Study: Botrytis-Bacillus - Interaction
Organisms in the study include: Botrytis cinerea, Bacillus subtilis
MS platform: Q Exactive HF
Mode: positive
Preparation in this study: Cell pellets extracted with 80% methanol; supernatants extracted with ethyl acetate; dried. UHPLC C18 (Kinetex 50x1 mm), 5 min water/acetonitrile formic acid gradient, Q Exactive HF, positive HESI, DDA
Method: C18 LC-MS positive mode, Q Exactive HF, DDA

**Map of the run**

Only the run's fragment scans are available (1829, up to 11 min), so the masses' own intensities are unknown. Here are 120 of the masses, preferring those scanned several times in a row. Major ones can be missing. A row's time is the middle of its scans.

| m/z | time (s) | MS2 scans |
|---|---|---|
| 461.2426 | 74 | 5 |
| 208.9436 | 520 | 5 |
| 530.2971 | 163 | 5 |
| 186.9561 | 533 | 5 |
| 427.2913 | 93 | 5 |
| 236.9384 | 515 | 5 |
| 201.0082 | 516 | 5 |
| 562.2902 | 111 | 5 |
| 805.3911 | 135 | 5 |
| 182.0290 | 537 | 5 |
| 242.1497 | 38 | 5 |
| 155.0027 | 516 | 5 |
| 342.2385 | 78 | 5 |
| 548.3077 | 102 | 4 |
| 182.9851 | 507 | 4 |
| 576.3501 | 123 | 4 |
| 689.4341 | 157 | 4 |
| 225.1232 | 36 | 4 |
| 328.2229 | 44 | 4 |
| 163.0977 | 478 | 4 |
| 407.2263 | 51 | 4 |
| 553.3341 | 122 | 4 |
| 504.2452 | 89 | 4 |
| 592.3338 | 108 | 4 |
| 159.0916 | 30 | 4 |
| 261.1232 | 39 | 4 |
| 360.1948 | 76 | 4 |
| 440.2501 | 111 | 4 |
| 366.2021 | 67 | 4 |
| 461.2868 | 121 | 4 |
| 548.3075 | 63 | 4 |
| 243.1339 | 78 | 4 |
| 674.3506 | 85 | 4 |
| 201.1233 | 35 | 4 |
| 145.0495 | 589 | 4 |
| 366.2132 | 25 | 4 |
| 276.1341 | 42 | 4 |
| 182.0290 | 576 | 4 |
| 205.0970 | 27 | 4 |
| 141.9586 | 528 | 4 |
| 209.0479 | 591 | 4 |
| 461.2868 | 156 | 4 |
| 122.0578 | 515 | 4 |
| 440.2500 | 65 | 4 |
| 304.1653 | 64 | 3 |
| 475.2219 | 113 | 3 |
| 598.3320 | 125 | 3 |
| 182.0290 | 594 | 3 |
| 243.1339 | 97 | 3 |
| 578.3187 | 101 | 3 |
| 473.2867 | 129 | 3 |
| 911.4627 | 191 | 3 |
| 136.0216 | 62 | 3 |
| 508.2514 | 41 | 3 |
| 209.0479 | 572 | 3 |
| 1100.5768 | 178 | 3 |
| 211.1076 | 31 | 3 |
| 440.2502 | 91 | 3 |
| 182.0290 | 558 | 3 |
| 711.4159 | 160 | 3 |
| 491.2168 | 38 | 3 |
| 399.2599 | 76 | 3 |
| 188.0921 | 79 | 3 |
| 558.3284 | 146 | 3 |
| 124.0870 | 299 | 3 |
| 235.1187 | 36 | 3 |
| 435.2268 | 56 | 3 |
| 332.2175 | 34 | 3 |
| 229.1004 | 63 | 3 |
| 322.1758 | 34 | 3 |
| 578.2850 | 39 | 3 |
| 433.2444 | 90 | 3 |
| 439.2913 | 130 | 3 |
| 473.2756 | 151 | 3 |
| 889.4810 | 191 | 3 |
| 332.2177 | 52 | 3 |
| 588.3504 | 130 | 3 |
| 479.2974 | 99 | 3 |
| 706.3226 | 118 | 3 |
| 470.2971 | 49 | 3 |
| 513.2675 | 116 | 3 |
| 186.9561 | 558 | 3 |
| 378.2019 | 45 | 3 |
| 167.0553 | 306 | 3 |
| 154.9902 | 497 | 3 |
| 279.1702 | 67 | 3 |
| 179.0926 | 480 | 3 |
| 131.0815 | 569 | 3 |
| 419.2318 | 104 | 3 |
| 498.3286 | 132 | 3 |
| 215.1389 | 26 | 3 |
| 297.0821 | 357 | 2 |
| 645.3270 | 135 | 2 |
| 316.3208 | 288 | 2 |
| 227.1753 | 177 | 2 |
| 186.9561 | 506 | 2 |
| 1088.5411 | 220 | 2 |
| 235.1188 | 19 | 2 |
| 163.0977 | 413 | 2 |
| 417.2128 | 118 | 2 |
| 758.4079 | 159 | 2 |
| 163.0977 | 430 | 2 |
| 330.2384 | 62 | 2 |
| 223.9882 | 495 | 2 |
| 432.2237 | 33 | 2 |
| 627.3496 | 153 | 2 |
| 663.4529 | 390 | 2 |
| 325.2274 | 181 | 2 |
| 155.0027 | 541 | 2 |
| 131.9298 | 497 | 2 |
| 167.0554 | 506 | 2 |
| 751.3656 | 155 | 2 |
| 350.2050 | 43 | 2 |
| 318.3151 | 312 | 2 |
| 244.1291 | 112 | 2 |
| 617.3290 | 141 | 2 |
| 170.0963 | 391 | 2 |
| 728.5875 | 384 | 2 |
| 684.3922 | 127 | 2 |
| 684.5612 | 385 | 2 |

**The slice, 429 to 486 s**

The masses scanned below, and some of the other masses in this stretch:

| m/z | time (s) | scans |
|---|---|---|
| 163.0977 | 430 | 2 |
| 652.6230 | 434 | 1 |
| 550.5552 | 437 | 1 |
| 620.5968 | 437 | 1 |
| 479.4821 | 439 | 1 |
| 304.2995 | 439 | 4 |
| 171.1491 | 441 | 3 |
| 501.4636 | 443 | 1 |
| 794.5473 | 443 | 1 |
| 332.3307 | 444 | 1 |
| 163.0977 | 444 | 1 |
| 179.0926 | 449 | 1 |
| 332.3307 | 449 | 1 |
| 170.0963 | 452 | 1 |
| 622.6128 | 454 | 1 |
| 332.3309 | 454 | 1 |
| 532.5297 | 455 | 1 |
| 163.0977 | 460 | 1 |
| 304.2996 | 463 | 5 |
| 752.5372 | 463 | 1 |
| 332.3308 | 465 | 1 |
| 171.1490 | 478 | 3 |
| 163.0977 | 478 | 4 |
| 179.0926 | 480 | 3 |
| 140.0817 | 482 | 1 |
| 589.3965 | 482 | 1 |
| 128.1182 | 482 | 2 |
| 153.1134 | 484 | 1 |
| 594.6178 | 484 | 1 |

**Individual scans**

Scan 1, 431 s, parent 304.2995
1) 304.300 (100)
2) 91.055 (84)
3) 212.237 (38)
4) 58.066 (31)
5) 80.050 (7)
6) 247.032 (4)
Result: Benzododecinium, CCCCCCCCCCCC[N+](C)(C)Cc1ccccc1 or a close isomer (C21H38N, [M]+).
Peak formulas, by exact mass: 58.066 C3H8N+ | 80.050 C5H6N+ | 91.055 C7H7+ | 212.237 C14H30N+ loss of C7H8 | 304.300 C21H38N+ precursor

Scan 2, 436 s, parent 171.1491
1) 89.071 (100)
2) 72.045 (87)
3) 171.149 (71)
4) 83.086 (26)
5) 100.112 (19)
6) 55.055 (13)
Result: C9H19N2O+; most likely C9H18N2O as [M+H]+. No structure assigned.
Structure candidates for C9H18N2O [M+H]+, most likely first: 28% 3-Cyclohexyl-1,1-dimethylurea, CN(C)C(=O)NC1CCCCC1 | 72% none of these
Peak formulas, by exact mass: 55.055 C4H7+ | 72.045 C3H6NO+ loss of C6H13N | 83.086 C6H11+ loss of C3H8N2O | 89.071 C3H9N2O+ loss of C6H10 | 100.112 C6H14N+ loss of C3H5NO | 171.149 C9H19N2O+ precursor

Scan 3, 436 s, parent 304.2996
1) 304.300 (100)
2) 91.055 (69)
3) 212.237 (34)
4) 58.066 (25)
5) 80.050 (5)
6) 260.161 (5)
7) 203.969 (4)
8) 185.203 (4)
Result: Benzododecinium, CCCCCCCCCCCC[N+](C)(C)Cc1ccccc1 or a close isomer (C21H38N, [M]+). Class: Benzene and substituted derivatives.
Peak formulas, by exact mass: 58.066 C3H8N+ | 80.050 C5H6N+ | 91.055 C7H7+ | 212.237 C14H30N+ loss of C7H8 | 304.300 C21H38N+ precursor

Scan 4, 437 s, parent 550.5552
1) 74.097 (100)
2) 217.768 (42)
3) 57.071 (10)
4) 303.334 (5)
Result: Ion formula probably C36H72NO2+.
Peak formulas, by exact mass: 57.071 C4H9+ | 74.097 C4H12N+

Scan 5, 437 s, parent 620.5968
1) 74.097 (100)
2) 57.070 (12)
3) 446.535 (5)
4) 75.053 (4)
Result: Ion formula probably C40H78NO3+.
Peak formulas, by exact mass: 57.070 C4H9+

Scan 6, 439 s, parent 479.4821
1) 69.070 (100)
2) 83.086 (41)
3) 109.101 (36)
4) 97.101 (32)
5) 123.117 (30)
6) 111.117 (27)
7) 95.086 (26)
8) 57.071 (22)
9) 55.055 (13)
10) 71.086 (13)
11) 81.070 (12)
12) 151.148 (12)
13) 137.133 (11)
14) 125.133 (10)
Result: A weak lead: FA 32:1, C32H62O2, [M+H]+.
Peak formulas, by exact mass: 55.055 C4H7+ | 57.071 C4H9+ | 69.070 C5H9+ | 71.086 C5H11+ | 81.070 C6H9+ | 83.086 C6H11+ | 95.086 C7H11+ | 97.101 C7H13+ | 109.101 C8H13+ | 111.117 C8H15+ | 123.117 C9H15+ | 125.133 C9H17+ | 137.133 C10H17+ | 151.148 C11H19+

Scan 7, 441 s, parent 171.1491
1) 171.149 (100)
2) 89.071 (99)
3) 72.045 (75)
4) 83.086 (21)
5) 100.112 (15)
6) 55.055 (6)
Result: C9H19N2O+; most likely C9H18N2O as [M+H]+. No structure assigned.
Structure candidates for C9H18N2O [M+H]+, most likely first: 28% 3-Cyclohexyl-1,1-dimethylurea, CN(C)C(=O)NC1CCCCC1 | 72% none of these
Peak formulas, by exact mass: 55.055 C4H7+ | 72.045 C3H6NO+ loss of C6H13N | 83.086 C6H11+ loss of C3H8N2O | 89.071 C3H9N2O+ loss of C6H10 | 100.112 C6H14N+ loss of C3H5NO | 171.149 C9H19N2O+ precursor

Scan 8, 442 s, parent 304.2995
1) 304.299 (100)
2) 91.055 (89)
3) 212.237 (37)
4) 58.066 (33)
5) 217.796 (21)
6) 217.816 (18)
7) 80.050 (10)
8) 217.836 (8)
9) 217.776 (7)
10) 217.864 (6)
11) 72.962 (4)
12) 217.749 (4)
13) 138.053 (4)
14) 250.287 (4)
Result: The ion is C21H38N+. A better scan would help confirm this.
Peak formulas, by exact mass: 58.066 C3H8N+ | 80.050 C5H6N+ | 91.055 C7H7+ | 212.237 C14H30N+ loss of C7H8 | 304.299 C21H38N+ precursor

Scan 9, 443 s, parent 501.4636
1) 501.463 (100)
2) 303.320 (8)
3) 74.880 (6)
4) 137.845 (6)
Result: Appears at about the same time as scan 6, and together they fit one molecule, C32H62O2, as [M+H]+ there and [M+Na]+ here. So this ion is probably C32H62NaO2+.

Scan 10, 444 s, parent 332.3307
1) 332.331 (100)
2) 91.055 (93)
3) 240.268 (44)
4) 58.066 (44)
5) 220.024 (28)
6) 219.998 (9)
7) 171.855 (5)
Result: Benzyl-dimethyl-tetradecylammonium, CCCCCCCCCCCCCC[N+](C)(C)Cc1ccccc1 or a close isomer (C23H42N, [M]+). Class: Benzene and substituted derivatives.
Peak formulas, by exact mass: 58.066 C3H8N+ | 91.055 C7H7+ | 240.268 C16H34N+ loss of C7H8 | 332.331 C23H42N+ precursor

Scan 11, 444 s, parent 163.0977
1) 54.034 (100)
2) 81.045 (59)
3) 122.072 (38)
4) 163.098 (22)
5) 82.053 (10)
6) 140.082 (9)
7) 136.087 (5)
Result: The ion is C8H11N4+.
Peak formulas, by exact mass: 54.034 C3H4N+ | 81.045 C4H5N2+ loss of C4H6N2 | 122.072 C6H8N3+ loss of C2H3N | 136.087 C7H10N3+ loss of HCN | 163.098 C8H11N4+ precursor

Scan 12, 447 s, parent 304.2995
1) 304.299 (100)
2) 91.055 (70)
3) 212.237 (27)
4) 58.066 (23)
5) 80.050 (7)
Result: Benzododecinium, CCCCCCCCCCCC[N+](C)(C)Cc1ccccc1 or a close isomer (C21H38N, [M]+).
Peak formulas, by exact mass: 58.066 C3H8N+ | 80.050 C5H6N+ | 91.055 C7H7+ | 212.237 C14H30N+ loss of C7H8 | 304.299 C21H38N+ precursor

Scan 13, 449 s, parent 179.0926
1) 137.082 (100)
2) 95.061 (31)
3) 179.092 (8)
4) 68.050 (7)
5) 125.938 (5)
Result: C8H11N4O+; most likely C8H10N4O as [M+H]+. No structure assigned.
Peak formulas, by exact mass: 68.050 C4H6N+ | 95.061 C5H7N2+ loss of C3H4N2O | 137.082 C6H9N4+ loss of C2H2O | 179.092 C8H11N4O+ precursor

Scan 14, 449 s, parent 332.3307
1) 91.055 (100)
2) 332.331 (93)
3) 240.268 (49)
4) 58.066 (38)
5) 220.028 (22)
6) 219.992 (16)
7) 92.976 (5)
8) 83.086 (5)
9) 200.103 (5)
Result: Benzyl-dimethyl-tetradecylammonium, CCCCCCCCCCCCCC[N+](C)(C)Cc1ccccc1 or a close isomer (C23H42N, [M]+).
Peak formulas, by exact mass: 58.066 C3H8N+ | 83.086 C6H11+ | 91.055 C7H7+ | 240.268 C16H34N+ loss of C7H8 | 332.331 C23H42N+ precursor

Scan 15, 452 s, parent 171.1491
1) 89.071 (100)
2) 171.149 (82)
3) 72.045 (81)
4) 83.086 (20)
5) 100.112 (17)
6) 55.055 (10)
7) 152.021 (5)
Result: C9H19N2O+; most likely C9H18N2O as [M+H]+. No structure assigned.
Structure candidates for C9H18N2O [M+H]+, most likely first: 28% 3-Cyclohexyl-1,1-dimethylurea, CN(C)C(=O)NC1CCCCC1 | 72% none of these
Peak formulas, by exact mass: 55.055 C4H7+ | 72.045 C3H6NO+ loss of C6H13N | 83.086 C6H11+ loss of C3H8N2O | 89.071 C3H9N2O+ loss of C6H10 | 100.112 C6H14N+ loss of C3H5NO | 171.149 C9H19N2O+ precursor

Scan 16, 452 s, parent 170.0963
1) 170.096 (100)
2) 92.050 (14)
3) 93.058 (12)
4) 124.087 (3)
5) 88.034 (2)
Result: The ion is C12H12N+. Class: Benzene and substituted derivatives.
Peak formulas, by exact mass: 92.050 C6H6N+ loss of C6H6 | 93.058 C6H7N+• | 170.096 C12H12N+ precursor

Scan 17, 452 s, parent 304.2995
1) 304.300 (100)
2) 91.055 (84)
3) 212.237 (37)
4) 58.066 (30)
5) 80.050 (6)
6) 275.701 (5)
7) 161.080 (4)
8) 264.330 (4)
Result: Benzododecinium, CCCCCCCCCCCC[N+](C)(C)Cc1ccccc1 or a close isomer (C21H38N, [M]+).
Peak formulas, by exact mass: 58.066 C3H8N+ | 80.050 C5H6N+ | 91.055 C7H7+ | 212.237 C14H30N+ loss of C7H8 | 304.300 C21H38N+ precursor

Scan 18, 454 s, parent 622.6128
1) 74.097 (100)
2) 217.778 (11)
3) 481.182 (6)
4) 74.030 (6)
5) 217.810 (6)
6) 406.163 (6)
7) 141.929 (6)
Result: The ion is C40H80NO3+.
Peak formulas, by exact mass: 74.097 C4H12N+

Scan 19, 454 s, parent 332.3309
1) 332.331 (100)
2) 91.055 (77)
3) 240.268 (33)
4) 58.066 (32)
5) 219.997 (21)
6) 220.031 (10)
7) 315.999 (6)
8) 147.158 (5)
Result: Benzyl-dimethyl-tetradecylammonium, CCCCCCCCCCCCCC[N+](C)(C)Cc1ccccc1 or a close isomer (C23H42N, [M]+).
Peak formulas, by exact mass: 58.066 C3H8N+ | 91.055 C7H7+ | 240.268 C16H34N+ loss of C7H8 | 332.331 C23H42N+ precursor

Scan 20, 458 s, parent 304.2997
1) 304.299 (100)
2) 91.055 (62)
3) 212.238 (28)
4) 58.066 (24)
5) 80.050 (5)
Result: Benzododecinium, CCCCCCCCCCCC[N+](C)(C)Cc1ccccc1 or a close isomer (C21H38N, [M]+).
Peak formulas, by exact mass: 58.066 C3H8N+ | 80.050 C5H6N+ | 91.055 C7H7+ | 212.238 C14H30N+ loss of C7H8 | 304.299 C21H38N+ precursor

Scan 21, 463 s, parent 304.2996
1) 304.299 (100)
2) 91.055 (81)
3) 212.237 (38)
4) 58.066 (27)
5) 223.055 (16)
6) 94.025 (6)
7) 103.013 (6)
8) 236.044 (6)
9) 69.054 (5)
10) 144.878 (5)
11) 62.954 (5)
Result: Benzododecinium, CCCCCCCCCCCC[N+](C)(C)Cc1ccccc1 or a close isomer (C21H38N, [M]+).
Peak formulas, by exact mass: 58.066 C3H8N+ | 91.055 C7H7+ | 212.237 C14H30N+ loss of C7H8 | 304.299 C21H38N+ precursor

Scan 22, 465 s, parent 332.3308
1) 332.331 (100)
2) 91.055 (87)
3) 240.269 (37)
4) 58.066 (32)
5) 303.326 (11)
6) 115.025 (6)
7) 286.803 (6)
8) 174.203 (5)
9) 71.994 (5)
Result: Benzyl-dimethyl-tetradecylammonium, CCCCCCCCCCCCCC[N+](C)(C)Cc1ccccc1 or a close isomer (C23H42N, [M]+).
Peak formulas, by exact mass: 58.066 C3H8N+ | 91.055 C7H7+ | 240.269 C16H34N+ loss of C7H8 | 332.331 C23H42N+ precursor

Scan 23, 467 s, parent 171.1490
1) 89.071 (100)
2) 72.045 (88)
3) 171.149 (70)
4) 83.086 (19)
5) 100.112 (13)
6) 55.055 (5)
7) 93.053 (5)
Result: C9H19N2O+; most likely C9H18N2O as [M+H]+. No structure assigned.
Structure candidates for C9H18N2O [M+H]+, most likely first: 28% 3-Cyclohexyl-1,1-dimethylurea, CN(C)C(=O)NC1CCCCC1 | 72% none of these
Peak formulas, by exact mass: 55.055 C4H7+ | 72.045 C3H6NO+ loss of C6H13N | 83.086 C6H11+ loss of C3H8N2O | 89.071 C3H9N2O+ loss of C6H10 | 100.112 C6H14N+ loss of C3H5NO | 171.149 C9H19N2O+ precursor

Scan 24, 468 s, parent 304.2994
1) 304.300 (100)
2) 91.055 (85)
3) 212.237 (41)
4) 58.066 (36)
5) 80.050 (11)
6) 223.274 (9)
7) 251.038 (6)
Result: Benzododecinium, CCCCCCCCCCCC[N+](C)(C)Cc1ccccc1 or a close isomer (C21H38N, [M]+). Class: Benzene and substituted derivatives.
Peak formulas, by exact mass: 58.066 C3H8N+ | 80.050 C5H6N+ | 91.055 C7H7+ | 212.237 C14H30N+ loss of C7H8 | 304.300 C21H38N+ precursor

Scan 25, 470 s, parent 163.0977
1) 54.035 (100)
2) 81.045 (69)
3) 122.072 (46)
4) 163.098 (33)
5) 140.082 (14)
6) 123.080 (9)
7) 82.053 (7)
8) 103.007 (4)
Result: The ion is C8H11N4+.
Peak formulas, by exact mass: 54.035 C3H4N+ | 81.045 C4H5N2+ loss of C4H6N2 | 122.072 C6H8N3+ loss of C2H3N | 163.098 C8H11N4+ precursor

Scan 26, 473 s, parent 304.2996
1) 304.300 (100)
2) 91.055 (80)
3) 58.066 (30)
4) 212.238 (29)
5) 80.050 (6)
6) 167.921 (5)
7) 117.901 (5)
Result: Benzododecinium, CCCCCCCCCCCC[N+](C)(C)Cc1ccccc1 or a close isomer (C21H38N, [M]+).
Peak formulas, by exact mass: 58.066 C3H8N+ | 80.050 C5H6N+ | 91.055 C7H7+ | 212.238 C14H30N+ loss of C7H8 | 304.300 C21H38N+ precursor

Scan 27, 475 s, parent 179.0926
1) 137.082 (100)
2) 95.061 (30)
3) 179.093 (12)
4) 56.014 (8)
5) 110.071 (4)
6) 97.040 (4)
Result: C8H11N4O+; most likely C8H10N4O as [M+H]+. No structure assigned.
Peak formulas, by exact mass: 56.014 C2H2NO+ | 95.061 C5H7N2+ loss of C3H4N2O | 97.040 C4H5N2O+ loss of C4H6N2 | 110.071 C5H8N3+ loss of C3H3NO | 137.082 C6H9N4+ loss of C2H2O | 179.093 C8H11N4O+ precursor

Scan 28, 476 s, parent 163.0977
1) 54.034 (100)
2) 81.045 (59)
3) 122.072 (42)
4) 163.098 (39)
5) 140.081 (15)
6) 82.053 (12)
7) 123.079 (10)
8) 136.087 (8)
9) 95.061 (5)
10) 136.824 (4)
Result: The ion is C8H11N4+.
Peak formulas, by exact mass: 54.034 C3H4N+ | 81.045 C4H5N2+ loss of C4H6N2 | 95.061 C5H7N2+ loss of C3H4N2 | 122.072 C6H8N3+ loss of C2H3N | 123.079 C6H9N3+• | 136.087 C7H10N3+ loss of HCN | 163.098 C8H11N4+ precursor

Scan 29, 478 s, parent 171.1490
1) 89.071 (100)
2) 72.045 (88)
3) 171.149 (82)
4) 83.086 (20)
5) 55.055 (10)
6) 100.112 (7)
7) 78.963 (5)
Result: C9H19N2O+; most likely C9H18N2O as [M+H]+. No structure assigned.
Structure candidates for C9H18N2O [M+H]+, most likely first: 28% 3-Cyclohexyl-1,1-dimethylurea, CN(C)C(=O)NC1CCCCC1 | 72% none of these
Peak formulas, by exact mass: 55.055 C4H7+ | 72.045 C3H6NO+ loss of C6H13N | 83.086 C6H11+ loss of C3H8N2O | 89.071 C3H9N2O+ loss of C6H10 | 100.112 C6H14N+ loss of C3H5NO | 171.149 C9H19N2O+ precursor

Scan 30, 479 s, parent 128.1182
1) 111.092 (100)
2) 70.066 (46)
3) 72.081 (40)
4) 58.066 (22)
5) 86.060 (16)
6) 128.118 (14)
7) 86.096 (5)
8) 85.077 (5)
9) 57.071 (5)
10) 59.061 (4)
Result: C6H14N3+; most likely C6H13N3 as [M+H]+. No structure assigned.
Peak formulas, by exact mass: 57.071 C4H9+ loss of C2H5N3 | 58.066 C3H8N+ loss of C3H6N2 | 59.061 C2H7N2+ loss of C4H7N | 70.066 C4H8N+ loss of C2H6N2 | 72.081 C4H10N+ loss of C2H4N2 | 85.077 C4H9N2+ loss of C2H5N | 86.096 C5H12N+ loss of CH2N2 | 111.092 C6H11N2+ loss of NH3 | 128.118 C6H14N3+ precursor

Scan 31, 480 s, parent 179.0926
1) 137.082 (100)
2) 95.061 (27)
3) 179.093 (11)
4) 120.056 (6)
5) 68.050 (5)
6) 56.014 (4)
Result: C8H11N4O+; most likely C8H10N4O as [M+H]+. No structure assigned.
Peak formulas, by exact mass: 56.014 C2H2NO+ | 68.050 C4H6N+ | 95.061 C5H7N2+ loss of C3H4N2O | 120.056 C6H6N3+ loss of C2H5NO | 137.082 C6H9N4+ loss of C2H2O | 179.093 C8H11N4O+ precursor

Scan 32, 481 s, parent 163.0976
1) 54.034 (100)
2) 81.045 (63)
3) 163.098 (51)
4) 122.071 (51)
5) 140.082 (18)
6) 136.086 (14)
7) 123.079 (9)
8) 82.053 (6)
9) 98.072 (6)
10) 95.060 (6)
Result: The ion is C8H11N4+.
Peak formulas, by exact mass: 54.034 C3H4N+ | 81.045 C4H5N2+ loss of C4H6N2 | 95.060 C5H7N2+ loss of C3H4N2 | 98.072 C4H8N3+ loss of C4H3N | 122.071 C6H8N3+ loss of C2H3N | 136.086 C7H10N3+ loss of HCN | 163.098 C8H11N4+ precursor

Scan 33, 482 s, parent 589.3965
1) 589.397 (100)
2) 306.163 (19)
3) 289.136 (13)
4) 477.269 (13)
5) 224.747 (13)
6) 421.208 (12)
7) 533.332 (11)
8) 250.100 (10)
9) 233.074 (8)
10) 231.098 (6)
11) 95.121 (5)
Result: Tentatively CCCCCCCCSc1nc(Nc2cc(C(C)(C)C)c(O)c(C(C)(C)C)c2)nc(SCCCCCCCC)n1 (C33H56N4OS2, [M+H]+).

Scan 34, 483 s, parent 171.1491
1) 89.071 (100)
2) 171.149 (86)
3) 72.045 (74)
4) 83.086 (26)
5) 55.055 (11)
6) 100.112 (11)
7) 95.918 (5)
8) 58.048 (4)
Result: C9H19N2O+; most likely C9H18N2O as [M+H]+. No structure assigned.
Structure candidates for C9H18N2O [M+H]+, most likely first: 28% 3-Cyclohexyl-1,1-dimethylurea, CN(C)C(=O)NC1CCCCC1 | 72% none of these
Peak formulas, by exact mass: 55.055 C4H7+ | 72.045 C3H6NO+ loss of C6H13N | 83.086 C6H11+ loss of C3H8N2O | 89.071 C3H9N2O+ loss of C6H10 | 100.112 C6H14N+ loss of C3H5NO | 171.149 C9H19N2O+ precursor

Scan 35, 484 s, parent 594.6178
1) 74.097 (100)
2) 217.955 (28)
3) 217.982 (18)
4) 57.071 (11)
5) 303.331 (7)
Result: Ion formula probably C39H80NO2+.
Peak formulas, by exact mass: 57.071 C4H9+

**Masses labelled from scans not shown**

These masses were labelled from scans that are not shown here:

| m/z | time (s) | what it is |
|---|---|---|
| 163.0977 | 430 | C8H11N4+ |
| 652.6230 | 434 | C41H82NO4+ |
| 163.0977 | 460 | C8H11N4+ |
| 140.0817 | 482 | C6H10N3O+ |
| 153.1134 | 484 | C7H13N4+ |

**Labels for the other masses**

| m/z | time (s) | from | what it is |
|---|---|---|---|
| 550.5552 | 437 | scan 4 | tentatively C36H72NO2+ |
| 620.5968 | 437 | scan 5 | tentatively C40H78NO3+ |
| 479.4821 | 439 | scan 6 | tentatively FA 32:1, C32H62O2 [M+H]+ |
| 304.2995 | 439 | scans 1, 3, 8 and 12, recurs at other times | Benzododecinium or an isomer, C21H38N [M]+, usually a lab contaminant (perhaps background, or a peak's tail) |
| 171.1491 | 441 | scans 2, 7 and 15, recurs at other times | probably C9H18N2O [M+H]+ (perhaps background, or a peak's tail) |
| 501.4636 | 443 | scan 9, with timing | probably [M+Na]+ of the molecule that gives 479.4821 (tentatively FA 32:1) |
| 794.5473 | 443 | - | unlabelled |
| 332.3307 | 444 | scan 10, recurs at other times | Benzyl-dimethyl-tetradecylammonium or an isomer, C23H42N [M]+, usually a lab contaminant (perhaps background, or a peak's tail) |
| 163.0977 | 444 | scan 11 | C8H11N4+ |
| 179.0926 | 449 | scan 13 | probably C8H10N4O [M+H]+ |
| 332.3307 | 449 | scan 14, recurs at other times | Benzyl-dimethyl-tetradecylammonium or an isomer, C23H42N [M]+, usually a lab contaminant (perhaps background, or a peak's tail) |
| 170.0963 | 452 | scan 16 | C12H12N+ |
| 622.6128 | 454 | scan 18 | C40H80NO3+ |
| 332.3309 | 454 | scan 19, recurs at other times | Benzyl-dimethyl-tetradecylammonium or an isomer, C23H42N [M]+, usually a lab contaminant (perhaps background, or a peak's tail) |
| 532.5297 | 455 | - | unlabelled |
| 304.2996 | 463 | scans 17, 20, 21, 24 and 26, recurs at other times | Benzododecinium or an isomer, C21H38N [M]+, usually a lab contaminant (perhaps background, or a peak's tail) |
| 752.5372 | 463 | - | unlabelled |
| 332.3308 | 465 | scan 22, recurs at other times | Benzyl-dimethyl-tetradecylammonium or an isomer, C23H42N [M]+, usually a lab contaminant (perhaps background, or a peak's tail) |
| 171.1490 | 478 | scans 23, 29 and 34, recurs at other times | probably C9H18N2O [M+H]+ (perhaps background, or a peak's tail) |
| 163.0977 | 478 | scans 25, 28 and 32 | C8H11N4+ |
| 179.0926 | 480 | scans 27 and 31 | probably C8H10N4O [M+H]+ |
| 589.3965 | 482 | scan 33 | tentatively CCCCCCCCSc1nc(Nc2cc(C(C)(C)C)c(O)c(C(C)(C)C)c2)nc(SCCCCCCCC)n1, C33H56N4OS2 [M+H]+, usually a lab contaminant |
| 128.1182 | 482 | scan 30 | probably C6H13N3 [M+H]+ |
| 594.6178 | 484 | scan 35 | tentatively C39H80NO2+ |

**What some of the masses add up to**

- At 439 s, 2 masses probably come from one molecule, tentatively FA 32:1 (C32H62O2): 479.4821 [M+H]+ and 501.4636 [M+Na]+.